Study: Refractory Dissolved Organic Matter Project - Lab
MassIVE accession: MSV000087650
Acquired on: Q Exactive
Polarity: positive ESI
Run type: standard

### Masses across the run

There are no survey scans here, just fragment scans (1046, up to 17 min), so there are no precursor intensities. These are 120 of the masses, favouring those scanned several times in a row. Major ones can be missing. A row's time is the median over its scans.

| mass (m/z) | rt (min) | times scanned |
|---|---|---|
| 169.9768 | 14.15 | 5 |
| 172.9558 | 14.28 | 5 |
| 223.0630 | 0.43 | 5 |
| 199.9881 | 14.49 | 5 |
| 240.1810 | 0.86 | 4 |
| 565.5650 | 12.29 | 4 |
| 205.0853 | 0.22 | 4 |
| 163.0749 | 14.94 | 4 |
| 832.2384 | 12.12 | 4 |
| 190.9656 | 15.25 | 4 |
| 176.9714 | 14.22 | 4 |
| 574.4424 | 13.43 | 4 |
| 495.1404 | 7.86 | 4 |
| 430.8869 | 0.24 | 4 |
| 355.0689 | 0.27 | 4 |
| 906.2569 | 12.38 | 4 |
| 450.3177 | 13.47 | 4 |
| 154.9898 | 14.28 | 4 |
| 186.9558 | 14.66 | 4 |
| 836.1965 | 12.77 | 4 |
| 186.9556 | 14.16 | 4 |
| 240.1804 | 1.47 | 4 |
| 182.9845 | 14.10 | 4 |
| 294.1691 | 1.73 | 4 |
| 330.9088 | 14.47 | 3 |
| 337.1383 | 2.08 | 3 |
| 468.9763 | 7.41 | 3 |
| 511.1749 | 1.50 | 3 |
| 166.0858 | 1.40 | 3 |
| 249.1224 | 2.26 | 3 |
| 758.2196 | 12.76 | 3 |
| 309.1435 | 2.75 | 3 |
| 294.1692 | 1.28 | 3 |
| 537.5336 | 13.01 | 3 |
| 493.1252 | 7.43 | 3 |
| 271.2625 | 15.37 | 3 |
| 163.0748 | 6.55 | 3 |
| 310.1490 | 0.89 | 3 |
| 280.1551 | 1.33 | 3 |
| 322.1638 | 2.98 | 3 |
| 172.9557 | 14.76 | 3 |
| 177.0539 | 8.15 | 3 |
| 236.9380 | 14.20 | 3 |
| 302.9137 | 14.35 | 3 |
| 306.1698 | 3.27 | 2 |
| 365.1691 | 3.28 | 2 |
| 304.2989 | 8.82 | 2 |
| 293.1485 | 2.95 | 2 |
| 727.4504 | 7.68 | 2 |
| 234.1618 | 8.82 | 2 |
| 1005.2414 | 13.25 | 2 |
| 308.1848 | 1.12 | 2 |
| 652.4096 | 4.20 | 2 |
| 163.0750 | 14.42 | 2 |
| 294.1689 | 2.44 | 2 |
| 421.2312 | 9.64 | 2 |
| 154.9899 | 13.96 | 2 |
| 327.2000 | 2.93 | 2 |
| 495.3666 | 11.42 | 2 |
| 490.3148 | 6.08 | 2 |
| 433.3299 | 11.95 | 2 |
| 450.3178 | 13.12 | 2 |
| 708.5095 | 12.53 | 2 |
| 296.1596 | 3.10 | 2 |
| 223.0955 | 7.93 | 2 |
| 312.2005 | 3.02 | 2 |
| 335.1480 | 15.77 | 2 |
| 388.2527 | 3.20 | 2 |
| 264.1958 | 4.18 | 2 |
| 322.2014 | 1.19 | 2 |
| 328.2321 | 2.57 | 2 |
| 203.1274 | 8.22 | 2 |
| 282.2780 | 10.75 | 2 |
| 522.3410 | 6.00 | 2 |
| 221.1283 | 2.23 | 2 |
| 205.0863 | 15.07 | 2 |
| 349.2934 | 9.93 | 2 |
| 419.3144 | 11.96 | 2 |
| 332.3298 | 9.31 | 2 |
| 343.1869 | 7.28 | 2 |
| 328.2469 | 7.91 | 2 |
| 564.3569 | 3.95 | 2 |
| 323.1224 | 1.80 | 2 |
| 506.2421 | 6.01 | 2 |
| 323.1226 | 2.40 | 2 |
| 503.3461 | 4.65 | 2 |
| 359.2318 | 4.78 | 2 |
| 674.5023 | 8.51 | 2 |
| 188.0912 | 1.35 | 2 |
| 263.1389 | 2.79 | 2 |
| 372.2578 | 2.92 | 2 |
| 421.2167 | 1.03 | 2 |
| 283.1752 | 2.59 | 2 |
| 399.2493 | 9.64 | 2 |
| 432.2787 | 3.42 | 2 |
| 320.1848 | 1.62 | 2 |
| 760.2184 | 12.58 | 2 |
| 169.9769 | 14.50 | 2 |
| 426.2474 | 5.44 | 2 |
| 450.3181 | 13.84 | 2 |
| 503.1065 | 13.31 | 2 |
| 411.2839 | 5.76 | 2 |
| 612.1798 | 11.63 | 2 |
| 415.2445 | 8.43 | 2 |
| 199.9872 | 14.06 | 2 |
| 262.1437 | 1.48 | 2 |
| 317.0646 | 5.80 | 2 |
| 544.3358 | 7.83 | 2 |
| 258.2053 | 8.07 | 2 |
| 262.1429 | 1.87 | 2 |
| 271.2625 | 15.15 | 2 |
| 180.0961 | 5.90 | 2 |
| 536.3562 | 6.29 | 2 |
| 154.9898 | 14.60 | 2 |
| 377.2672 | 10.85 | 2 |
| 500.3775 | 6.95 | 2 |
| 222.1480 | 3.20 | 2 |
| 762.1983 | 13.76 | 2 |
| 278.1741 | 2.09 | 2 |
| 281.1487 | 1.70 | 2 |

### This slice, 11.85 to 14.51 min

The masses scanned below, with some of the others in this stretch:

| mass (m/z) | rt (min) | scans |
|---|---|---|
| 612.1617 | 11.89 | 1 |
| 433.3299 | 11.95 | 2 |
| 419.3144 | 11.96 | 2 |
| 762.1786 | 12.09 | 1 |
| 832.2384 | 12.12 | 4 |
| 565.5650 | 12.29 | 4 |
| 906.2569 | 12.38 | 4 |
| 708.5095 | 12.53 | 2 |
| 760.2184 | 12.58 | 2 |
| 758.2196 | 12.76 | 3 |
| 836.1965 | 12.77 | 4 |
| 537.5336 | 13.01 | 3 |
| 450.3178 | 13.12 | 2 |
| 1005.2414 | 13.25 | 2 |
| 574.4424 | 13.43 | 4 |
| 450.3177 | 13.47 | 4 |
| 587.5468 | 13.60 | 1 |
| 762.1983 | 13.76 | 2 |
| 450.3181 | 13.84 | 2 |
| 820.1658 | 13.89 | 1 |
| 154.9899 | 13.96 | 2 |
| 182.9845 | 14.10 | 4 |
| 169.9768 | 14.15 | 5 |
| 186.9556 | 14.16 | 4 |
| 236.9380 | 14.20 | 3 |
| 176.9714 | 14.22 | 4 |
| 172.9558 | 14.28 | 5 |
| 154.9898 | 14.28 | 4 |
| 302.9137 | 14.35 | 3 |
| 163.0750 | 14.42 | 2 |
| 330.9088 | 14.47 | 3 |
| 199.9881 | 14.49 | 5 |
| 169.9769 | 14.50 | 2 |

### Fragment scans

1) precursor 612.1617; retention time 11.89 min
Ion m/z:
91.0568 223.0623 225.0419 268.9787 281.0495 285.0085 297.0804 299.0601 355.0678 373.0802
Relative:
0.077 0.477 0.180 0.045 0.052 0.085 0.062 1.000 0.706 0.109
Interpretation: Reads as siloxane background ion. Estimated probability 0.95.

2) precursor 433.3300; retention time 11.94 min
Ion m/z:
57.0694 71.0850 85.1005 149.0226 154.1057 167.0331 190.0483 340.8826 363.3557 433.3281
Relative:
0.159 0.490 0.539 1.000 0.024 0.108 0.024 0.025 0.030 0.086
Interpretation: C27H45O4+; most likely C27H44O4 as [M+H]+. No structure assigned. Estimated probability 0.90.
Ranked candidates for C27H44O4 [M+H]+: 0.14 CC(C)CCCCCCCOC(=O)c1ccccc1C(=O)OCCCCCCC(C)C; 0.09 2-O-decyl 1-O-nonyl benzene-1,2-dicarboxylate, CCCCCCCCCCOC(=O)c1ccccc1C(=O)OCCCCCCCCC; 0.77 other

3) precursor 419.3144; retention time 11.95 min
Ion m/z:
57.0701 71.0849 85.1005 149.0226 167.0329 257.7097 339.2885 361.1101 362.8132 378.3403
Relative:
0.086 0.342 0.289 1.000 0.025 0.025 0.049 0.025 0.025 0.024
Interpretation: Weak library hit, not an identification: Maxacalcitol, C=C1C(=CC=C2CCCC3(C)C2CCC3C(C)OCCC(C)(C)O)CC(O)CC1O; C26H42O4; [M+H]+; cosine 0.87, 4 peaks. Formula candidates: C26H43O4+, score 0.87. Top candidate: [M+H]+ of C26H42O4. Fragments with one fitting formula: 85.1005 C6H13+, 71.0849 C5H11+, 57.0701 C4H9+.

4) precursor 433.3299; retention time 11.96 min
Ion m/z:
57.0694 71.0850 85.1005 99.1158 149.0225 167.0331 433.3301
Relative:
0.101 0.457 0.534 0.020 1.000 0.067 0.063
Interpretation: C27H45O4+; most likely C27H44O4 as [M+H]+. No structure assigned. Estimated probability 0.90. Class: Benzene and substituted derivatives.
Ranked candidates for C27H44O4 [M+H]+: 0.14 CC(C)CCCCCCCOC(=O)c1ccccc1C(=O)OCCCCCCC(C)C; 0.09 2-O-decyl 1-O-nonyl benzene-1,2-dicarboxylate, CCCCCCCCCCOC(=O)c1ccccc1C(=O)OCCCCCCCCC; 0.77 other

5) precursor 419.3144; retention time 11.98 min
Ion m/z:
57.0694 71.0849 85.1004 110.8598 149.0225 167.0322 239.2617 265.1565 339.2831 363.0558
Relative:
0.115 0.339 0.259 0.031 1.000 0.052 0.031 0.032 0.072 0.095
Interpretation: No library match. Formula candidates: C26H43O4+, score 0.79. Top candidate: [M+H]+ of C26H42O4. Fragments with one fitting formula: 85.1004 C6H13+, 71.0849 C5H11+, 57.0694 C4H9+.

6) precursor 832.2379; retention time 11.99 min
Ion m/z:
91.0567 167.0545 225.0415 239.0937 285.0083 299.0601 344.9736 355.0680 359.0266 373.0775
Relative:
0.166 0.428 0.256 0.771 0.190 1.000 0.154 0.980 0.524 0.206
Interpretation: Reads as siloxane background ion. Estimated probability 0.95.

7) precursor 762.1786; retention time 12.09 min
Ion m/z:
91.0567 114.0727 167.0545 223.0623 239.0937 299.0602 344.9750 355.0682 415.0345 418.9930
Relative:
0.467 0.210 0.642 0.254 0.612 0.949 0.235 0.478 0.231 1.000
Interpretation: Reads as siloxane background ion. Estimated probability 0.95.

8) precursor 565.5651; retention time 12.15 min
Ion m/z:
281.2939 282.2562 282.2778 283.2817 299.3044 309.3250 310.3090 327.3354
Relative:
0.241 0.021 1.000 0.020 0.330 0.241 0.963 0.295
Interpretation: [M+H]+ of C36H72N2O2; probably N-[2-(hexadecanoylamino)ethyl]octadecanamide, CCCCCCCCCCCCCCCCCC(=O)NCCNC(=O)CCCCCCCCCCCCCCC or a near isomer. Estimated probability 0.73.

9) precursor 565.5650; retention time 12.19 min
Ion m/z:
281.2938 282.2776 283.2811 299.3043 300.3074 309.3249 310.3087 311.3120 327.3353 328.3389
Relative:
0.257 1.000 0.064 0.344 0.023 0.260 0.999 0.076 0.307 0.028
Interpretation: [M+H]+ of C36H72N2O2; probably N-[2-(hexadecanoylamino)ethyl]octadecanamide, CCCCCCCCCCCCCCCCCC(=O)NCCNC(=O)CCCCCCCCCCCCCCC or a near isomer. Estimated probability 0.73. Class: Fatty Acyls.

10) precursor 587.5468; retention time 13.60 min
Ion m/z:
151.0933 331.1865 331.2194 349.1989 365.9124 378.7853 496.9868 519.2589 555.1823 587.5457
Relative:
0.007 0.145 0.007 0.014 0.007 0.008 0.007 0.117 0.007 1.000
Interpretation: Ion formula C36H72N2NaO2+; adduct and structure open. This ion alone may not settle the call.

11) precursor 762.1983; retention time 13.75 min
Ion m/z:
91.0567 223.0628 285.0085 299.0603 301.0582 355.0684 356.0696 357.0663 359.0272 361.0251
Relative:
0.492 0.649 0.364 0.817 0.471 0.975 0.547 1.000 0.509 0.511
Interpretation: Reads as siloxane background ion. Estimated probability 0.95.

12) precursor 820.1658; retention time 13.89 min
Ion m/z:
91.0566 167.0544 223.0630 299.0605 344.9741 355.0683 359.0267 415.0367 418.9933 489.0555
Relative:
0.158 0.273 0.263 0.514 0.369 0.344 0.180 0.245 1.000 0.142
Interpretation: Reads as siloxane background ion. Estimated probability 0.95.

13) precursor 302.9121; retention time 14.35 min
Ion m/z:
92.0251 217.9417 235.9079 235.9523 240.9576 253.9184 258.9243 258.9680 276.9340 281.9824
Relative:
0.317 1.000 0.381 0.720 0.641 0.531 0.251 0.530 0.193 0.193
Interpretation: Reads as inorganic or metal-containing ion. Estimated probability 0.80.

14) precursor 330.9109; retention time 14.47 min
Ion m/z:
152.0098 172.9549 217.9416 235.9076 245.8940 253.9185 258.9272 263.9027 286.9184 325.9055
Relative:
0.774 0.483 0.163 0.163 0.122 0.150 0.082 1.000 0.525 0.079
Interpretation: Reads as inorganic or metal-containing ion. Estimated probability 0.80.

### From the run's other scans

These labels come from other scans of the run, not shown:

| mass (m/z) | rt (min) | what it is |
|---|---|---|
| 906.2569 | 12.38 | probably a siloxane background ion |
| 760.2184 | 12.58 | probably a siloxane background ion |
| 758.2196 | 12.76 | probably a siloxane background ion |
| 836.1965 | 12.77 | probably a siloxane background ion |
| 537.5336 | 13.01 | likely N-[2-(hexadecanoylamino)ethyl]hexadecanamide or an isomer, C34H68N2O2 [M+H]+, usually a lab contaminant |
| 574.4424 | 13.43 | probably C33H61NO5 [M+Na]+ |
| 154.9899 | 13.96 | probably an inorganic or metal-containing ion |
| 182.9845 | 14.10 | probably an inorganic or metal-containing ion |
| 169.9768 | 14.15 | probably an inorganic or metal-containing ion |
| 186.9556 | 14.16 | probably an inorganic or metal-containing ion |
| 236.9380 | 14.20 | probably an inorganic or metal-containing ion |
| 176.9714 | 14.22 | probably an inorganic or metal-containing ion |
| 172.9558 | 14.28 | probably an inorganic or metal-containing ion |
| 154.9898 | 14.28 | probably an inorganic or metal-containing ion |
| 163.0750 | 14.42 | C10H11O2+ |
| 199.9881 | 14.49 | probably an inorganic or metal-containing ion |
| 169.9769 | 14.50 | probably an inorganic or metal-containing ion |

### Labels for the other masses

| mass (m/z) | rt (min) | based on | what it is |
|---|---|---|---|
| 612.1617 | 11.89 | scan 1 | probably a siloxane background ion |
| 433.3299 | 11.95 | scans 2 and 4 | probably C27H44O4 [M+H]+ |
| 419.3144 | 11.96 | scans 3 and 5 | unknown |
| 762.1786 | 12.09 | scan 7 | probably a siloxane background ion |
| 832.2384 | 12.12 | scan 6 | probably a siloxane background ion |
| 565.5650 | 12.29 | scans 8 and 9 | likely N-[2-(hexadecanoylamino)ethyl]octadecanamide or an isomer, C36H72N2O2 [M+H]+, usually a lab contaminant |
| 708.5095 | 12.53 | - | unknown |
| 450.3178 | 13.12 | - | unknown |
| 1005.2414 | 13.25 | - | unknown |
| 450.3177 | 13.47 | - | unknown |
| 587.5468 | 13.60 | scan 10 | probably C36H72N2NaO2+ |
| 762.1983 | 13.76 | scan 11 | probably a siloxane background ion |
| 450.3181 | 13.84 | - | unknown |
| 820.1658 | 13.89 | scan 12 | probably a siloxane background ion |
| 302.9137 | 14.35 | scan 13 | probably an inorganic or metal-containing ion |
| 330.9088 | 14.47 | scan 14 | probably an inorganic or metal-containing ion |